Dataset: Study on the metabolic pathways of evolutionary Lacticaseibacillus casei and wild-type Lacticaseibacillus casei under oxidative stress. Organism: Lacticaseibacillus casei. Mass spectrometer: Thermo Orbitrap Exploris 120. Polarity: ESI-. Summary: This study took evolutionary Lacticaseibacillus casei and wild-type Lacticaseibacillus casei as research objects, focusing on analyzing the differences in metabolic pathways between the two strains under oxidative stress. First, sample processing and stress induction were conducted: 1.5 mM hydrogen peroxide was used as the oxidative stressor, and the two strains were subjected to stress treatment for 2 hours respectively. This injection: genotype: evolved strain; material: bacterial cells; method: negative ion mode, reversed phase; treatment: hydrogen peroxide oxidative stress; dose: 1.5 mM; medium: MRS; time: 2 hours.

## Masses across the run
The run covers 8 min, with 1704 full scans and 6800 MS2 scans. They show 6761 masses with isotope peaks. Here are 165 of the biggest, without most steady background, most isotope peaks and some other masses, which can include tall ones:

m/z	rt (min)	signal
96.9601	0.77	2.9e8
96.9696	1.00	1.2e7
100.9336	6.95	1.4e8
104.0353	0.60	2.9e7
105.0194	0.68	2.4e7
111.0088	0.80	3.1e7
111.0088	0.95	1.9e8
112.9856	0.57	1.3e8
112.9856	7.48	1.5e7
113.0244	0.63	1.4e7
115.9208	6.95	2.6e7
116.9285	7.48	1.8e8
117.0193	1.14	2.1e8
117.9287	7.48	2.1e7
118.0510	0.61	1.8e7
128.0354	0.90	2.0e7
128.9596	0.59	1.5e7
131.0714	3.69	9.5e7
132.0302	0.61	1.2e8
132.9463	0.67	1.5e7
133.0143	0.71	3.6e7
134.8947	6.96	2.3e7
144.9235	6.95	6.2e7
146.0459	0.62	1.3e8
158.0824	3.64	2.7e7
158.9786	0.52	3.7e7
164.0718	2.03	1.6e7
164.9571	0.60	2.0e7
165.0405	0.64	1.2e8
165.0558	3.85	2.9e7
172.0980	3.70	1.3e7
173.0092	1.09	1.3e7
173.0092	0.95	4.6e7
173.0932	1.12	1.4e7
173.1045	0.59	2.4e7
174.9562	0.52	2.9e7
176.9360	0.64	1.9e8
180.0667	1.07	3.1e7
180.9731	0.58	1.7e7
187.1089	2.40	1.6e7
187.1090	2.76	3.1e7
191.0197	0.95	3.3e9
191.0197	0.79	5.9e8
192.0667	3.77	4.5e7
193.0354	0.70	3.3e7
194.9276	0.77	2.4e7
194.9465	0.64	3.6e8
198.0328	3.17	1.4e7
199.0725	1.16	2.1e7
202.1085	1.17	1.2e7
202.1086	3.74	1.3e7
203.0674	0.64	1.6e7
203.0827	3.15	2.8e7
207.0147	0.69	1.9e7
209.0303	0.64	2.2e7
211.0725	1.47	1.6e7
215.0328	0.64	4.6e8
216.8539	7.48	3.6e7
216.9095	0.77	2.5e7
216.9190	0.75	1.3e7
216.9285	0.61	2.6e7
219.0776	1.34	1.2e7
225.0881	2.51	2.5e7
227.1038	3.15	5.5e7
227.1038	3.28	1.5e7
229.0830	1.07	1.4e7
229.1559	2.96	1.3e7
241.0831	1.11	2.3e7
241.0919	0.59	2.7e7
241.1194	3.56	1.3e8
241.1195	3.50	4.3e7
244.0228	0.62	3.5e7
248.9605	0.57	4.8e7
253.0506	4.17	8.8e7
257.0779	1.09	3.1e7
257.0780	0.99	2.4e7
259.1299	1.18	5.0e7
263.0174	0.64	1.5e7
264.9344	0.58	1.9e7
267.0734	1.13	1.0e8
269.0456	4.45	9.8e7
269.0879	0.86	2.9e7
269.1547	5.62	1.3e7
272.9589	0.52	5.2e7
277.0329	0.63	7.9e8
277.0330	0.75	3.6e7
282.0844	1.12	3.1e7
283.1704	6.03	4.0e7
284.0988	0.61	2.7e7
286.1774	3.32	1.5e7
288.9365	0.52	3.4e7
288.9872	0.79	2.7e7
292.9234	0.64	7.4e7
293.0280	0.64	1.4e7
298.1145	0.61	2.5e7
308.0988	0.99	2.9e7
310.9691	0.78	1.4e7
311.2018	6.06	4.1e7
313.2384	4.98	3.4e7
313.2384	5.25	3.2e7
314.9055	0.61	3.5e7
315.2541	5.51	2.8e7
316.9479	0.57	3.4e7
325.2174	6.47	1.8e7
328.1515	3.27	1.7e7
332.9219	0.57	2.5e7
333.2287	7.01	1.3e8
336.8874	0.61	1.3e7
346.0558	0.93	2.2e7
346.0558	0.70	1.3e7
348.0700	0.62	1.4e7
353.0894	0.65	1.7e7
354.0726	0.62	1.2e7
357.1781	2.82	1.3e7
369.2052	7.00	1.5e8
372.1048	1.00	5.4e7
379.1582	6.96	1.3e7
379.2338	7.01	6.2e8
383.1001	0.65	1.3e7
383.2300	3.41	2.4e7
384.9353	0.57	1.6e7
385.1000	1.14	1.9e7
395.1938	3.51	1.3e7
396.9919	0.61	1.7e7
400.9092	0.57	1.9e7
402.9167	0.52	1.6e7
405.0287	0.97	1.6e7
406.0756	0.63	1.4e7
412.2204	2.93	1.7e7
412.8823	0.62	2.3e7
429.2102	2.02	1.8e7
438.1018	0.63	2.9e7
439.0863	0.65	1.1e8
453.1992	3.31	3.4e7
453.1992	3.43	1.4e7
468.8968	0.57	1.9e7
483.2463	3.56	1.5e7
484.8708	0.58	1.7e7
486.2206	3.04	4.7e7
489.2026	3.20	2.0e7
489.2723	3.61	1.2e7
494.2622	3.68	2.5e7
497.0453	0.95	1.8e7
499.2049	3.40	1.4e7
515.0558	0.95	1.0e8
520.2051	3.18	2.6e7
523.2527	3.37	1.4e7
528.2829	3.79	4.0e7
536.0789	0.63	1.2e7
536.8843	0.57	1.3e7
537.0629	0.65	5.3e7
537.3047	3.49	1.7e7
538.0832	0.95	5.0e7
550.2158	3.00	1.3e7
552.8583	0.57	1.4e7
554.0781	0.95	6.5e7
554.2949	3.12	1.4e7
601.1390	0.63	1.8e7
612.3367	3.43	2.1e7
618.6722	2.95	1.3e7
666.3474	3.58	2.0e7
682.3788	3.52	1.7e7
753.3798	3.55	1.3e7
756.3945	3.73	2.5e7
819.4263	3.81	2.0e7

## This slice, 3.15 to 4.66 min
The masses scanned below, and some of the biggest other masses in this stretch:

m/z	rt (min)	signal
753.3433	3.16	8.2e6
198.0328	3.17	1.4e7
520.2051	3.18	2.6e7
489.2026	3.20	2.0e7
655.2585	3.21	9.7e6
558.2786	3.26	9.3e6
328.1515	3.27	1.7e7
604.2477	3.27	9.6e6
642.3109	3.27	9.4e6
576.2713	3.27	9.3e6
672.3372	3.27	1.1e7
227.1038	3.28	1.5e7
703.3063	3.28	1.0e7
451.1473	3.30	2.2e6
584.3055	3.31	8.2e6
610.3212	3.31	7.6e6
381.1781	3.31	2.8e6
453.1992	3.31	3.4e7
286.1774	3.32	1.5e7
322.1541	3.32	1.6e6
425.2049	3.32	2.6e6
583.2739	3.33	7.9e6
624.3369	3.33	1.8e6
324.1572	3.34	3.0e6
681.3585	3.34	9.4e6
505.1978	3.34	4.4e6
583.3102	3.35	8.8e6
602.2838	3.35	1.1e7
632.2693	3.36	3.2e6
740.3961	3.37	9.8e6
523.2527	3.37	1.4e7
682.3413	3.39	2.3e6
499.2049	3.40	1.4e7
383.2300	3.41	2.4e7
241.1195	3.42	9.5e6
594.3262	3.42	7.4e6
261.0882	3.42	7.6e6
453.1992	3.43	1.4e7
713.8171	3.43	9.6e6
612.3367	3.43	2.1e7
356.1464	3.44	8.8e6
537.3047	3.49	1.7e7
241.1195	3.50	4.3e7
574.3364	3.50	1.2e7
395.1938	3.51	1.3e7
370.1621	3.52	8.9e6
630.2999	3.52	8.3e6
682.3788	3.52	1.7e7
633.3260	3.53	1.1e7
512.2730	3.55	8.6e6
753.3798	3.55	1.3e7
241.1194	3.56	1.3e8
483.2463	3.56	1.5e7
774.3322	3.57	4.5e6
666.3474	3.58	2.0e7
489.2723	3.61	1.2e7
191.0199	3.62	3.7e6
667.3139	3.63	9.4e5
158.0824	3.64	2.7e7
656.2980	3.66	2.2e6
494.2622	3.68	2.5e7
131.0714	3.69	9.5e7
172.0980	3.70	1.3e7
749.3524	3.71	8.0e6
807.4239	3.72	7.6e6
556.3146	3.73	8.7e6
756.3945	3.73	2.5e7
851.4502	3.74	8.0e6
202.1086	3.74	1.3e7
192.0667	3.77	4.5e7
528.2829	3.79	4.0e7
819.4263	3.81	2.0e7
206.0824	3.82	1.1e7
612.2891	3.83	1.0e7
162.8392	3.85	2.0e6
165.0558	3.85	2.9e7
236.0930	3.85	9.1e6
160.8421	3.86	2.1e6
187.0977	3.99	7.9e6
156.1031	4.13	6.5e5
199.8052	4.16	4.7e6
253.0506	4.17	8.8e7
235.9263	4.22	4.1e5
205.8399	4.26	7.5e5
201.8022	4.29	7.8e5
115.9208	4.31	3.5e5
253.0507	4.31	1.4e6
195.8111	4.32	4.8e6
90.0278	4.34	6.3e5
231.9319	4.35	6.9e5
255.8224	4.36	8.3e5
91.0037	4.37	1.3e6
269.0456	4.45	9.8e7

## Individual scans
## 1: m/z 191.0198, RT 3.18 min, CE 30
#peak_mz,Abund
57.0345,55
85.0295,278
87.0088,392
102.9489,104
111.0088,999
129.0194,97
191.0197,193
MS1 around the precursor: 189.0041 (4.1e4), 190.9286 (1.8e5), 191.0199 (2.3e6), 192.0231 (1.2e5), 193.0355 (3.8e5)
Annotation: Level 2: Citric acid | C6H8O7 | [M-H]- | O=C(O)CC(O)(CC(=O)O)C(=O)O.
Peaks:
  57.0345: C3H5O-
  85.0295: C4H5O2-
  87.0088: C3H3O3-
  111.0088: C5H3O3- loss of CH4O4
  129.0194: C5H5O4- loss of CH2O3
  191.0197: precursor

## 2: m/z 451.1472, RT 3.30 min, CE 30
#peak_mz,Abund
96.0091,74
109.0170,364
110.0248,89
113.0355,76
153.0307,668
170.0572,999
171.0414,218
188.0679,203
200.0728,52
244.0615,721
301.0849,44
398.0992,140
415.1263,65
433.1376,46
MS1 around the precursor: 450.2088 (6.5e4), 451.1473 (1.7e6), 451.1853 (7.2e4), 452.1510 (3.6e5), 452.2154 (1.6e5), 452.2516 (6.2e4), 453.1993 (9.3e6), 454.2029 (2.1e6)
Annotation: C19H23N4O9-; most likely C19H24N4O9 as [M-H]-. No structure assigned. Confidence 0.99.
Ranked candidates for C19H24N4O9 [M-H]-:
  NC(CC(=O)O)C(=O)NCC(=O)NC(CC(=O)O)C(=O)NC(Cc1ccccc1)C(=O)O (in silico) 21%
  something else 79%
Peaks:
  96.0091: C4H2NO2-
  109.0170: C5H3NO2-•
  110.0248: C5H4NO2-
  113.0355: C4H5N2O2-
  153.0307: C6H5N2O3-
  170.0572: C6H8N3O3-
  171.0414: C6H7N2O4-
  188.0679: C6H10N3O4-
  244.0615: C13H10NO4-
  398.0992: C19H16N3O7- loss of 2 H2O + NH3
  415.1263: C19H19N4O7- loss of 2 H2O
  433.1376: C19H21N4O8- loss of H2O

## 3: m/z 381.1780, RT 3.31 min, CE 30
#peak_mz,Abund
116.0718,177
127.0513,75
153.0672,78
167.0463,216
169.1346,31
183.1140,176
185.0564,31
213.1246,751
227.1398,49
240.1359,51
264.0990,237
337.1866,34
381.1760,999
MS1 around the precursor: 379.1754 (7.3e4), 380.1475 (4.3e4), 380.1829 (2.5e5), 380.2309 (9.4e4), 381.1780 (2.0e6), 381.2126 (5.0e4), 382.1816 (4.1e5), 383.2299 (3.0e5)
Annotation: Composition C17H25N4O6-; not identified further. Confidence 1.00. Likely class: Polypeptides.
Peaks:
  116.0718: C5H10NO2-
  127.0513: C5H7N2O2-
  153.0672: C7H9N2O2-
  167.0463: C7H7N2O3-
  169.1346: C9H17N2O-
  183.1140: C9H15N2O2-
  185.0564: C7H9N2O4-
  213.1246: C10H17N2O3-
  227.1398: C11H19N2O3-
  240.1359: C11H18N3O3-
  264.0990: C12H14N3O4-
  381.1760: precursor

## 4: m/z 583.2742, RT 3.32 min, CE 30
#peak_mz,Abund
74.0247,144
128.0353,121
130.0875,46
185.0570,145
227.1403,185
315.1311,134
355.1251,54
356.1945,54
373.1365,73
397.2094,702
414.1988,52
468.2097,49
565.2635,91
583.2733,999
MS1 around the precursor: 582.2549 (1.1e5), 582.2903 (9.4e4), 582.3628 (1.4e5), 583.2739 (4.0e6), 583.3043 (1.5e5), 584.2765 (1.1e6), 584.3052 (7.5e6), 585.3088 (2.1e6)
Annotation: Composition C25H39N6O10-; not identified further. Confidence 0.99.
Peaks:
  74.0247: C2H4NO2-
  128.0353: C5H6NO3-
  130.0875: C6H12NO2-
  185.0570: C7H9N2O4-
  227.1403: C11H19N2O3-
  315.1311: C12H19N4O6-
  355.1251: C14H19N4O7-
  356.1945: C15H26N5O5-
  373.1365: C14H21N4O8-
  397.2094: C18H29N4O6-
  414.1988: C17H28N5O7-
  468.2097: C20H30N5O8-
  565.2635: C25H37N6O9- loss of H2O
  583.2733: precursor

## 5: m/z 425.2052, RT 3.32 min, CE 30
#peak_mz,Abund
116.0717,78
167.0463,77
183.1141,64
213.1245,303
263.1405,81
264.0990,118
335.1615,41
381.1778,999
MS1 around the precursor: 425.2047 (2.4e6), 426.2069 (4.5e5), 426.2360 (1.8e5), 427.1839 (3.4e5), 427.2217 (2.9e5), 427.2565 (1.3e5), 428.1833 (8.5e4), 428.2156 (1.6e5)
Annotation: C19H29N4O7-; most likely C19H30N4O7 as [M-H]-. No structure assigned. Confidence 0.98. Likely class: Polypeptides.
Ranked candidates for C19H30N4O7 [M-H]-:
  CC(C)C(NC(=O)C1CCCN1C(=O)C(NC(=O)C1CCC(=O)N1)C(C)O)C(=O)O (in silico) 20%
  something else 80%
Peaks:
  116.0717: C5H10NO2-
  167.0463: C7H7N2O3-
  183.1141: C9H15N2O2-
  213.1245: C10H17N2O3-
  263.1405: C14H19N2O3-
  264.0990: C12H14N3O4-
  335.1615: C17H23N2O5- loss of C2H6N2O2
  381.1778: C17H25N4O6- loss of C2H4O

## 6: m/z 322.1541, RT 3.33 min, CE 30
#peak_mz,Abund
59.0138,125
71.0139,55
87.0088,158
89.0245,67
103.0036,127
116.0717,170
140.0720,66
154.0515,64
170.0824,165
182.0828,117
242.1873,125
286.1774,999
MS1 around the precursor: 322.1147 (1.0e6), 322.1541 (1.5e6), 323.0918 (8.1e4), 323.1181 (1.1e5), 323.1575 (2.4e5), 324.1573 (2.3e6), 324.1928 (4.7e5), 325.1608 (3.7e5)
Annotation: C13H25ClN3O4-; most likely C13H25N3O4 as [M+Cl]-. No structure assigned. Confidence 0.91. Likely class: Polypeptides. This ion alone may not settle the call.
Peaks:
  59.0138: C2H3O2-
  71.0139: C3H3O2-
  87.0088: C3H3O3-
  89.0245: C3H5O3-
  103.0036: C3H3O4-
  116.0717: C5H10NO2-
  140.0720: C7H10NO2-
  154.0515: C7H8NO3-
  170.0824: C8H12NO3-
  242.1873: C12H24N3O2- loss of CHClO2
  286.1774: C13H24N3O4- loss of HCl

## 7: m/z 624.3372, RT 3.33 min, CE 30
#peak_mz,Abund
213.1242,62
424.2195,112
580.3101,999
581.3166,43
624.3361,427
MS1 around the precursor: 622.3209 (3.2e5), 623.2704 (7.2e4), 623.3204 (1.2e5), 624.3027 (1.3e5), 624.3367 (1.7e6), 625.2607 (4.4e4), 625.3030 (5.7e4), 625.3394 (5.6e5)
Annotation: C28H46N7O9-; most likely C28H47N7O9 as [M-H]-. No structure assigned. Confidence 0.98. Likely class: Polypeptides.
Ranked candidates for C28H47N7O9 [M-H]-:
  CC(C)C(N)C(=O)NCC(=O)N1CCCC1C(=O)NC(C(=O)NCC(=O)N1CCCC1C(=O)NC(C(=O)O)C(C)C)C(C)O (in silico) 12%
  something else 88%
Peaks:
  213.1242: C10H17N2O3-
  424.2195: C19H30N5O6-
  580.3101: C26H42N7O8- loss of C2H4O
  624.3361: precursor

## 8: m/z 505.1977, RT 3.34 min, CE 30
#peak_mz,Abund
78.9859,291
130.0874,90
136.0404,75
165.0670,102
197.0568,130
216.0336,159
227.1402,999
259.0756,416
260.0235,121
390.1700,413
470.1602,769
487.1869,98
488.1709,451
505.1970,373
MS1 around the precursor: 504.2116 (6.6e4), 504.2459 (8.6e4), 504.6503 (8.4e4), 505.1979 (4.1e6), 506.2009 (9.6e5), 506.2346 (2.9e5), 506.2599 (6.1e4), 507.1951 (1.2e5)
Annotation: C20H33N4O9S-; most likely C20H34N4O9S as [M-H]-. No structure assigned. Confidence 1.00.
Peaks:
  78.9859: CH3O2S-
  130.0874: C6H12NO2-
  136.0404: C7H6NO2-
  165.0670: C8H9N2O2-
  197.0568: C8H9N2O4-
  216.0336: C8H10NO4S-
  227.1402: C11H19N2O3-
  260.0235: C9H10NO6S-
  390.1700: C16H28N3O6S-
  470.1602: C20H28N3O8S- loss of H2O + NH3
  487.1869: C20H31N4O8S- loss of H2O
  488.1709: C20H30N3O9S- loss of NH3
  505.1970: precursor

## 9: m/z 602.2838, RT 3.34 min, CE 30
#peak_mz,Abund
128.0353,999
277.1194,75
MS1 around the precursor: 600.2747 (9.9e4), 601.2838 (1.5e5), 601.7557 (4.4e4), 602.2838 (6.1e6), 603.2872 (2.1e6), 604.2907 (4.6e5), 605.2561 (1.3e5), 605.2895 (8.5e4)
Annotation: C29H40N5O9-; most likely C29H41N5O9 as [M-H]-. No structure assigned. Confidence 0.99.
Peaks:
  128.0353: C5H6NO3-
  277.1194: C14H17N2O4-

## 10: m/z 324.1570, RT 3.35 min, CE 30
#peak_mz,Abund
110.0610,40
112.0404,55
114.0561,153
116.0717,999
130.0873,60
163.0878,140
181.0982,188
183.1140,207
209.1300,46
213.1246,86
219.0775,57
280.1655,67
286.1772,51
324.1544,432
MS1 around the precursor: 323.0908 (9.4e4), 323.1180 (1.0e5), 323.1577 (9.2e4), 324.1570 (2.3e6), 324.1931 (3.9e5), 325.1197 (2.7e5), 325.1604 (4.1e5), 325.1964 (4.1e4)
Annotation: C15H22N3O5-; most likely C15H23N3O5 as [M-H]-. No structure assigned. Confidence 0.96.
Ranked candidates for C15H23N3O5 [M-H]-:
  CC(C)C(NC(=O)C1CCCN1C(=O)C1CCC(=O)N1)C(=O)O (in silico) 22%
  something else 78%
Peaks:
  110.0610: C6H8NO-
  112.0404: C5H6NO2-
  114.0561: C5H8NO2-
  116.0717: C5H10NO2-
  130.0873: C6H12NO2-
  163.0878: C9H11N2O-
  181.0982: C9H13N2O2-
  183.1140: C9H15N2O2-
  209.1300: C11H17N2O2-
  213.1246: C10H17N2O3-
  219.0775: C11H11N2O3-
  324.1544: precursor

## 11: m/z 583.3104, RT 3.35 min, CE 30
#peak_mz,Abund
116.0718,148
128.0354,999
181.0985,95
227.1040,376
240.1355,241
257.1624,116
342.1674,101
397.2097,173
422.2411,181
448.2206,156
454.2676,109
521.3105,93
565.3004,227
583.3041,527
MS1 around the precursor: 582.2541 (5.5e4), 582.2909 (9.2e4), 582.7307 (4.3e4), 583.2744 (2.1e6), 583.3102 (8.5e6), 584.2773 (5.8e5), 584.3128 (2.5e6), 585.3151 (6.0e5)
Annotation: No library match. No formula scored well. Neutral losses: H2O to 565.3004, C5H7NO3 to 454.2676. Low-mass fragments fit 128.0354 C5H6NO3-, 116.0718 C5H10NO2-.

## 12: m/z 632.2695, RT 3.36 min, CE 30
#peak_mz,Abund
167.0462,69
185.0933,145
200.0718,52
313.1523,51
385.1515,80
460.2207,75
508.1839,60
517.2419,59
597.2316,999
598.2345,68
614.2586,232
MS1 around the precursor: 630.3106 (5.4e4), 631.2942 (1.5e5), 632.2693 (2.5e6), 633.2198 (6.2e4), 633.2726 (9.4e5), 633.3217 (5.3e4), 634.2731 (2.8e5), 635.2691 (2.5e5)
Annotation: C28H38N7O10-; most likely C28H39N7O10 as [M-H]-. No structure assigned. Confidence 0.96.
Ranked candidates for C28H39N7O10 [M-H]-:
  CC(NC(=O)C1CCCN1C(=O)CNC(=O)C(C)NC(=O)C(Cc1ccccc1)NC(=O)CNC(=O)C(N)CC(=O)O)C(=O)O (in silico) 21%
  something else 79%
Peaks:
  167.0462: C7H7N2O3-
  185.0933: C8H13N2O3-
  200.0718: C12H10NO2-
  313.1523: C13H21N4O5-
  460.2207: C22H30N5O6-
  508.1839: C25H26N5O7-
  517.2419: C24H33N6O7-
  597.2316: C28H33N6O9- loss of H2O + NH3
  614.2586: C28H36N7O9- loss of H2O

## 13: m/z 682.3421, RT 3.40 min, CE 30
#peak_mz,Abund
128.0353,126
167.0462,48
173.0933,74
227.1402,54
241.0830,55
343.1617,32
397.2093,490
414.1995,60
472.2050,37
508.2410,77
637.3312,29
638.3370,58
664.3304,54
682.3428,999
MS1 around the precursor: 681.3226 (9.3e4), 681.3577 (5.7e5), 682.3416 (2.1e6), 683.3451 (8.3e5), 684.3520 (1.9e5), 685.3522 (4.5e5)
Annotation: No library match. No formula scored well. Neutral losses: H2O to 664.3304. Low-mass fragments fit 173.0933 C7H13N2O3-, 128.0353 C5H6NO3-.

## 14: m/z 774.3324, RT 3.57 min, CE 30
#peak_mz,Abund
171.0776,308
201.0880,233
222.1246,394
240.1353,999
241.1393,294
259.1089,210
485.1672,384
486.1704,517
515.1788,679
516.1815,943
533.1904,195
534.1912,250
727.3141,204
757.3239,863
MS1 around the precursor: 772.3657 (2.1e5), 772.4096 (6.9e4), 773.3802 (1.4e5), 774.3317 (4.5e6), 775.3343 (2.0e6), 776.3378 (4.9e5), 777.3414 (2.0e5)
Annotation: C35H48N7O13-; most likely C35H49N7O13 as [M-H]-. No structure assigned. This scan alone may not settle the call. Confidence 0.89.
Peaks:
  171.0776: C7H11N2O3-
  201.0880: C8H13N2O4-
  222.1246: C11H16N3O2-
  240.1353: C11H18N3O3-
  259.1089: C14H15N2O3-
  486.1704: C15H28N5O13-
  515.1788: C24H27N4O9-
  516.1815: C19H28N6O11-•

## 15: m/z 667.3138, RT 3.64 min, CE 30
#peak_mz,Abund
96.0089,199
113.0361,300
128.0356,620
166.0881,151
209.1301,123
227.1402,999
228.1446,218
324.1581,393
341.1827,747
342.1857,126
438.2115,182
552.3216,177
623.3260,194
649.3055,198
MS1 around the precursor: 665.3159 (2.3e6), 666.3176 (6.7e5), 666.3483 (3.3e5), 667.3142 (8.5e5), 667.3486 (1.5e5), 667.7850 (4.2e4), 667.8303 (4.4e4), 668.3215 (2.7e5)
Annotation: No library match. No formula scored well. Low-mass fragments fit 128.0356 C5H6NO3-, 113.0361 C4H5N2O2-, 96.0089 C4H2NO2-.

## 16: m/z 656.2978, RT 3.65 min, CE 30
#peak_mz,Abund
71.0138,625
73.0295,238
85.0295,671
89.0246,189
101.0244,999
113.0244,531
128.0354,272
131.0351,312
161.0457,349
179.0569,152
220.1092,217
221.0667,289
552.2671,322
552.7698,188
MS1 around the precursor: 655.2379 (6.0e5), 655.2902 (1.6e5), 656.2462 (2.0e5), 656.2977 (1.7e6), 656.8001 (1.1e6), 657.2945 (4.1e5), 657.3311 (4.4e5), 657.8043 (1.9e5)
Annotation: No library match. No formula scored well. Low-mass fragments fit 161.0457 C6H9O5-, 131.0351 C5H7O4-, 128.0354 C5H6NO3-, 113.0244 C5H5O3-, 101.0244 C4H5O3-, 89.0246 C3H5O3-, 85.0295 C4H5O2-, 73.0295 C3H5O2-, 71.0138 C3H3O2-. Commonly read as 161.0457 (hexose fragment), 113.0244 (hexuronic acid or hexose fragment), 89.0246 (lactate), though other structures fit.

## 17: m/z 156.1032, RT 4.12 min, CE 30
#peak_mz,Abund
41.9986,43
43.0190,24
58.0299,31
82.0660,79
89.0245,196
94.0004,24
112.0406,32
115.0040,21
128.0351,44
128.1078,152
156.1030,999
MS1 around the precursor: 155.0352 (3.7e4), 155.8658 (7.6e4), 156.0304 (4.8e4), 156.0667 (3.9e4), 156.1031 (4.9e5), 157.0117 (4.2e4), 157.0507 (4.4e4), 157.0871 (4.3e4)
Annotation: Composition C8H14NO2-; not identified further. Confidence 1.00.
Peaks:
  41.9986: CNO-
  43.0190: C2H3O-
  58.0299: C2H4NO- loss of C6H10O
  82.0660: C5H8N- loss of C3H6O2
  112.0406: C5H6NO2- loss of C3H8
  128.1078: C7H14NO- loss of CO
  156.1030: precursor

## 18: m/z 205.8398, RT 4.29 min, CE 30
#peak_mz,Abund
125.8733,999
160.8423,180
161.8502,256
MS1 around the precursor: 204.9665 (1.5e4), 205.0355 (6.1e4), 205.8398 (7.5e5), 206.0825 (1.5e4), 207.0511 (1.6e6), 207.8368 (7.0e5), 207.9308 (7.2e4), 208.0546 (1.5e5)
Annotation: Reads as inorganic or metal-containing ion. Confidence 0.80.

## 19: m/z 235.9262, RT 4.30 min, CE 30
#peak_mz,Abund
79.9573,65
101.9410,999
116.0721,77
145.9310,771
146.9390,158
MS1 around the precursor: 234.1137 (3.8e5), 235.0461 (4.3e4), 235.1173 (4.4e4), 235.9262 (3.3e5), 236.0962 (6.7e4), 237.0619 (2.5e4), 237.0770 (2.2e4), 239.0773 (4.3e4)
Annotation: Reads as inorganic or metal-containing ion. Confidence 0.65.

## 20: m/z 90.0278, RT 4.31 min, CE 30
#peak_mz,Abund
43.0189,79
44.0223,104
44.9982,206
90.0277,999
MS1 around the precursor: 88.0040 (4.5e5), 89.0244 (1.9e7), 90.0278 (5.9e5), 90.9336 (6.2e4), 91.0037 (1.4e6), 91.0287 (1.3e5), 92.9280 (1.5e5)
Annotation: Composition C3H5O3-; not identified further. What was isolated is the M+1 isotope of that ion. Confidence 0.98.

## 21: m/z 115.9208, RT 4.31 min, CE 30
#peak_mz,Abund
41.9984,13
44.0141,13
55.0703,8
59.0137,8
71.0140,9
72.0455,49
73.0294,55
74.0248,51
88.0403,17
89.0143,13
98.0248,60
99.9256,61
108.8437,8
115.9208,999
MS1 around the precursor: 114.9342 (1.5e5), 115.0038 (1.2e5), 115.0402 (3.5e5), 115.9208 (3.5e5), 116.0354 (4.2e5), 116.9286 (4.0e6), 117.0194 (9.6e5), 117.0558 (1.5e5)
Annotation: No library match. No formula scored well. The spectrum may be mixed.

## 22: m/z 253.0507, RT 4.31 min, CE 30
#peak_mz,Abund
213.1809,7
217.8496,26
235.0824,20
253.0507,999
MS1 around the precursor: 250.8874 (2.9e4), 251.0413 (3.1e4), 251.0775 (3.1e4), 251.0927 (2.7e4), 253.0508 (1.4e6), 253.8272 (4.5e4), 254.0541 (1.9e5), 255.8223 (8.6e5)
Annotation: Ion formula probably C15H9O4-.

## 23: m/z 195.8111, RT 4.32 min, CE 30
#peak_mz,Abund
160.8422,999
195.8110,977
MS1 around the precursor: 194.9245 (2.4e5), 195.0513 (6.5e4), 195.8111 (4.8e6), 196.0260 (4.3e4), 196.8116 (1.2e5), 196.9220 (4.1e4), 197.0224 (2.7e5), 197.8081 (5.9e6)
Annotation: Reads as inorganic or metal-containing ion. Confidence 0.80.

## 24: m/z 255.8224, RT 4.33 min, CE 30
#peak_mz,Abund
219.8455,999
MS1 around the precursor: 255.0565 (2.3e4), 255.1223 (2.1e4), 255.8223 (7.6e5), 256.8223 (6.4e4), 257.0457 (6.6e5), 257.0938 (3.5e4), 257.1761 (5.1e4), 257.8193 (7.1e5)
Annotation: Reads as inorganic or metal-containing ion. This scan alone may not settle the call. Confidence 0.78.

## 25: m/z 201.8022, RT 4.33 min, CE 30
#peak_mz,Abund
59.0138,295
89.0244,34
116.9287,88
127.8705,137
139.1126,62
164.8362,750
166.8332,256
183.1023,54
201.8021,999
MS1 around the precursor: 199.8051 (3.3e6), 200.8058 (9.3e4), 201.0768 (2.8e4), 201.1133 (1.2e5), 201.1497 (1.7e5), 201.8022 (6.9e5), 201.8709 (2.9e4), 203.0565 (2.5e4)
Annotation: Reads as inorganic or metal-containing ion. Confidence 0.80.

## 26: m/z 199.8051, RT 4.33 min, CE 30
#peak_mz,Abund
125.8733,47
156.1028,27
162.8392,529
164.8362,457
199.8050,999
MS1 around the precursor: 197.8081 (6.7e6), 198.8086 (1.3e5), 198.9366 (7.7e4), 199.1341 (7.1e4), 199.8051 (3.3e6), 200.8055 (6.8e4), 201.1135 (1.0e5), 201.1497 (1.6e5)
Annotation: Reads as inorganic or metal-containing ion. This scan alone may not settle the call. Confidence 0.78.

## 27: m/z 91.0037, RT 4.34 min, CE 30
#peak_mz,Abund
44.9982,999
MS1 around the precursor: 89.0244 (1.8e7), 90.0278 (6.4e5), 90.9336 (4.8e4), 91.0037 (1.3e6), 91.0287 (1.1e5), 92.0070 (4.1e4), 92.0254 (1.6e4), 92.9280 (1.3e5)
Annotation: Composition C2H3O4-; not identified further. This scan alone may not settle the call. Confidence 0.95.
Peaks:
  44.9982: CHO2- loss of CH2O2

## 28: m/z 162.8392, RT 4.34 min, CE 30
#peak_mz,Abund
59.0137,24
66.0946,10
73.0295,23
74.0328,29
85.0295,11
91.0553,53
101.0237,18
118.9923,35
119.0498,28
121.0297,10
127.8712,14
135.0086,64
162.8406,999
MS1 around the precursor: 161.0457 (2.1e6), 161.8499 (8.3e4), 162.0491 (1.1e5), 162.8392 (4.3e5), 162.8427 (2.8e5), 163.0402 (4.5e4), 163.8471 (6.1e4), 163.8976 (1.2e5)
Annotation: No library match. No formula scored well. The spectrum may be mixed.

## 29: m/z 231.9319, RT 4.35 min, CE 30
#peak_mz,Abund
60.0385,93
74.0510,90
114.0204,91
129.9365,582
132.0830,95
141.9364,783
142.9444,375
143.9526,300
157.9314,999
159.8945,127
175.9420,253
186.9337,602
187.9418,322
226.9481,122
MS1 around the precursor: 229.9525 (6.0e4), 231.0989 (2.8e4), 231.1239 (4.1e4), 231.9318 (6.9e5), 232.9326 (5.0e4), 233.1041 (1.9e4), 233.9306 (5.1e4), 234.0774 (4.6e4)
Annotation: Reads as inorganic or metal-containing ion. Confidence 0.80.

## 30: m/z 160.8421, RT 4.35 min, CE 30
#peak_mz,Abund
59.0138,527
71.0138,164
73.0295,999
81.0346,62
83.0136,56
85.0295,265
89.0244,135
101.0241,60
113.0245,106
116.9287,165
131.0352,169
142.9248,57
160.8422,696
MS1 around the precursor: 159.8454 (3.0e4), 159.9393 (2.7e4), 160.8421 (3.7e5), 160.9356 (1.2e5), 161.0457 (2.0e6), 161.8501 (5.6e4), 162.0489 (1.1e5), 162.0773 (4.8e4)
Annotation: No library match. No formula scored well. The spectrum may be mixed.

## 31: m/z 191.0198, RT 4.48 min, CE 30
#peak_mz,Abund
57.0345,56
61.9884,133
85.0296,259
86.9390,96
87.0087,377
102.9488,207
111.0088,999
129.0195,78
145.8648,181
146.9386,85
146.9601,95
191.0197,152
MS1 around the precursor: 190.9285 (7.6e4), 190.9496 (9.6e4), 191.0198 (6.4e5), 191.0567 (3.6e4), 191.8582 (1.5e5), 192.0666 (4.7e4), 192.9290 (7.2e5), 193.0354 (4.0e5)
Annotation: Putatively Citric acid (C6H8O7, [M-H]-): O=C(O)CC(O)(CC(=O)O)C(=O)O.
Peaks:
  57.0345: C3H5O-
  85.0296: C4H5O2-
  87.0087: C3H3O3-
  111.0088: C5H3O3- loss of CH4O4
  129.0195: C5H5O4- loss of CH2O3
  191.0197: precursor

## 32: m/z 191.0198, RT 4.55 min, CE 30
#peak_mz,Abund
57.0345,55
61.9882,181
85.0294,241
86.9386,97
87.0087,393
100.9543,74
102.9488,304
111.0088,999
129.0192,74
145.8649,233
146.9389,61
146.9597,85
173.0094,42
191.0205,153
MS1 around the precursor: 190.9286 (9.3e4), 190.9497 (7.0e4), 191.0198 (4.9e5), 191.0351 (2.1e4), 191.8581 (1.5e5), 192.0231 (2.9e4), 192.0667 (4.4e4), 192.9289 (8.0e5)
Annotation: Composition C6H7O7-; not identified further. Confidence 1.00.
Peaks:
  57.0345: C3H5O-
  85.0294: C4H5O2-
  87.0087: C3H3O3-
  111.0088: C5H3O3- loss of CH4O4
  129.0192: C5H5O4- loss of CH2O3
  173.0094: C6H5O6- loss of H2O
  191.0205: precursor

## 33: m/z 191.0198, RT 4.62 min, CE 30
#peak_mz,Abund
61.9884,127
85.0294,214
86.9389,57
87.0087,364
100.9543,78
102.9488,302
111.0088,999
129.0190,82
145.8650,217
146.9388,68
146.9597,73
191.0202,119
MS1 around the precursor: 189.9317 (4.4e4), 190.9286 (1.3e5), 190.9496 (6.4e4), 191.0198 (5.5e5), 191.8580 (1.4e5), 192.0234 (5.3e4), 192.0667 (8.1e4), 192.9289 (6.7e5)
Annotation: Composition C6H7O7-; not identified further. Confidence 1.00. Likely class: Carboxylic acids and derivatives.
Peaks:
  85.0294: C4H5O2-
  87.0087: C3H3O3-
  111.0088: C5H3O3- loss of CH4O4
  129.0190: C5H5O4- loss of CH2O3
  191.0202: precursor

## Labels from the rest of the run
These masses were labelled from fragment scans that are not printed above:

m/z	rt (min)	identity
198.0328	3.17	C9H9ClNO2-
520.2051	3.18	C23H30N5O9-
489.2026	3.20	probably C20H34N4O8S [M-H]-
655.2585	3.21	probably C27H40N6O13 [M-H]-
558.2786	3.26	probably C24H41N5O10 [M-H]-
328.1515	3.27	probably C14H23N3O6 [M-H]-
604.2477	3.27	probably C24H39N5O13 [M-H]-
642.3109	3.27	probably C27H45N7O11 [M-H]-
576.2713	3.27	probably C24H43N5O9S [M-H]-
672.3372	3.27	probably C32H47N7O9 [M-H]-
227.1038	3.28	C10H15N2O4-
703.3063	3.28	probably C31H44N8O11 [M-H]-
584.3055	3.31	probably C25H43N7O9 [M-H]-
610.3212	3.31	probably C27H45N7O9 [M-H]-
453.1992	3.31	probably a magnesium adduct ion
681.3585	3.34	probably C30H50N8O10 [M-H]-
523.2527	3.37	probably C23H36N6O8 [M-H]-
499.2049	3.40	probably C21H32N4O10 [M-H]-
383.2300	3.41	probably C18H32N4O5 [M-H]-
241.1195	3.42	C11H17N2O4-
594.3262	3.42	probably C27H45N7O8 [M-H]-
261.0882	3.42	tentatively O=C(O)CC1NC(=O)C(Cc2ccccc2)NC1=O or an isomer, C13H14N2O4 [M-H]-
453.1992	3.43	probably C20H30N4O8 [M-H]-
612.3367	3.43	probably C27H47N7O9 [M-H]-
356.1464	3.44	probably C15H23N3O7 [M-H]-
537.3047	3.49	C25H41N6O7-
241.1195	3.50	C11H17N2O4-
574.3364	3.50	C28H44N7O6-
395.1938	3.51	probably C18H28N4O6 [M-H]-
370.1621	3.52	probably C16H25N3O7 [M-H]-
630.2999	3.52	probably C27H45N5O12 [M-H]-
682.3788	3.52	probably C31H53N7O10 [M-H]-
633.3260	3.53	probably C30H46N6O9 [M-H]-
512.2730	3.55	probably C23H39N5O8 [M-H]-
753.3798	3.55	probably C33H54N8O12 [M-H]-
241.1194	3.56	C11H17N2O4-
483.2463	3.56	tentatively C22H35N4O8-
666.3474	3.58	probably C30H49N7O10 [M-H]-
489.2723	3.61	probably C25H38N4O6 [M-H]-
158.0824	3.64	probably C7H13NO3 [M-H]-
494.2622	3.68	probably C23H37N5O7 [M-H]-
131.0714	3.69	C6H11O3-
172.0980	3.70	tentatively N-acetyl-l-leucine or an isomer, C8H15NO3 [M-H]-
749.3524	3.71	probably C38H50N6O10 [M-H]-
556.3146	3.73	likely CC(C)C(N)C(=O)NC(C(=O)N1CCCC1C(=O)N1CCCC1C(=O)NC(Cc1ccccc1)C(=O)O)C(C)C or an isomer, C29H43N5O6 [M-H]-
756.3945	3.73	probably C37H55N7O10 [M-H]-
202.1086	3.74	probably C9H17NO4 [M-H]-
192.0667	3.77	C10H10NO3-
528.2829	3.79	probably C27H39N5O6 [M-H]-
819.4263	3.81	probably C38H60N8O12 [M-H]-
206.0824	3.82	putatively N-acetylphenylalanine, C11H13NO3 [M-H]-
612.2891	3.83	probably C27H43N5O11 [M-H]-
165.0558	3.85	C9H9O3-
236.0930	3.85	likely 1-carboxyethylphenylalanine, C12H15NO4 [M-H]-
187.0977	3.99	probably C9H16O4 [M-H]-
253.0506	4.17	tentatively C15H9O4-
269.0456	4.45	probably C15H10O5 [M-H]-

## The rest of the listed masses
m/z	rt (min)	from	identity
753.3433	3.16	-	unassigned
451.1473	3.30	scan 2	probably C19H24N4O9 [M-H]-
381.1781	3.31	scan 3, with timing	C17H25N4O6-, probably an in-source fragment of the molecule that gives 425.2049 (C19H30N4O7)
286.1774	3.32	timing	probably [M-H]- of the molecule that gives 322.1541 (C13H25N3O4)
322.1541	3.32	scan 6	probably C13H25N3O4 [M+Cl]-
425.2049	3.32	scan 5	probably C19H30N4O7 [M-H]-
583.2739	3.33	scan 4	C25H39N6O10-
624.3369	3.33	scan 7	probably C28H47N7O9 [M-H]-
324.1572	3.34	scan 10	probably C15H23N3O5 [M-H]-
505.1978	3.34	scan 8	probably C20H34N4O9S [M-H]-
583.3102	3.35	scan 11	unassigned
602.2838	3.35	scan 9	probably C29H41N5O9 [M-H]-
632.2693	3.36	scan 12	probably C28H39N7O10 [M-H]-
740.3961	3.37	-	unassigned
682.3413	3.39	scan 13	unassigned
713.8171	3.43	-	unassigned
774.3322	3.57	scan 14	probably C35H49N7O13 [M-H]-
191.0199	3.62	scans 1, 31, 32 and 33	putatively Citric acid, C6H8O7 [M-H]-
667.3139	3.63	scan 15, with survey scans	probably an isotope peak of 665.3158
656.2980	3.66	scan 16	unassigned
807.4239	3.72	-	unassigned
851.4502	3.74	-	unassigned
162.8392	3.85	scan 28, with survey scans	probably an isotope peak of 160.8421
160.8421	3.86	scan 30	unassigned
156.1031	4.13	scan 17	C8H14NO2-
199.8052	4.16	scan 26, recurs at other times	probably an inorganic or metal-containing ion (perhaps background, or a peak's tail)
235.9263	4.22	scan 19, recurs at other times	probably an inorganic or metal-containing ion (perhaps background, or a peak's tail)
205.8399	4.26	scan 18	probably an inorganic or metal-containing ion
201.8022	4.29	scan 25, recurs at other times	probably an inorganic or metal-containing ion (perhaps background, or a peak's tail)
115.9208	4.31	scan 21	unassigned
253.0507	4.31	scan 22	tentatively C15H9O4-
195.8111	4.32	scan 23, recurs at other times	probably an inorganic or metal-containing ion (perhaps background, or a peak's tail)
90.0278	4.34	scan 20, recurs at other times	perhaps an isotope peak of C3H5O3- (perhaps background, or a peak's tail)
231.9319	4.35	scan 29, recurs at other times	probably an inorganic or metal-containing ion (perhaps background, or a peak's tail)
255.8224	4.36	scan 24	probably an inorganic or metal-containing ion
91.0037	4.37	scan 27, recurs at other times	probably C2H3O4- (perhaps background, or a peak's tail)

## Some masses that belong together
- At 3.32 min, 2 masses probably come from one molecule, C19H30N4O7: 425.2049 [M-H]- and 381.1781 fragment.
- At 3.32 min, 2 masses probably come from one molecule, C13H25N3O4: 322.1541 [M+Cl]- and 286.1774 [M-H]-.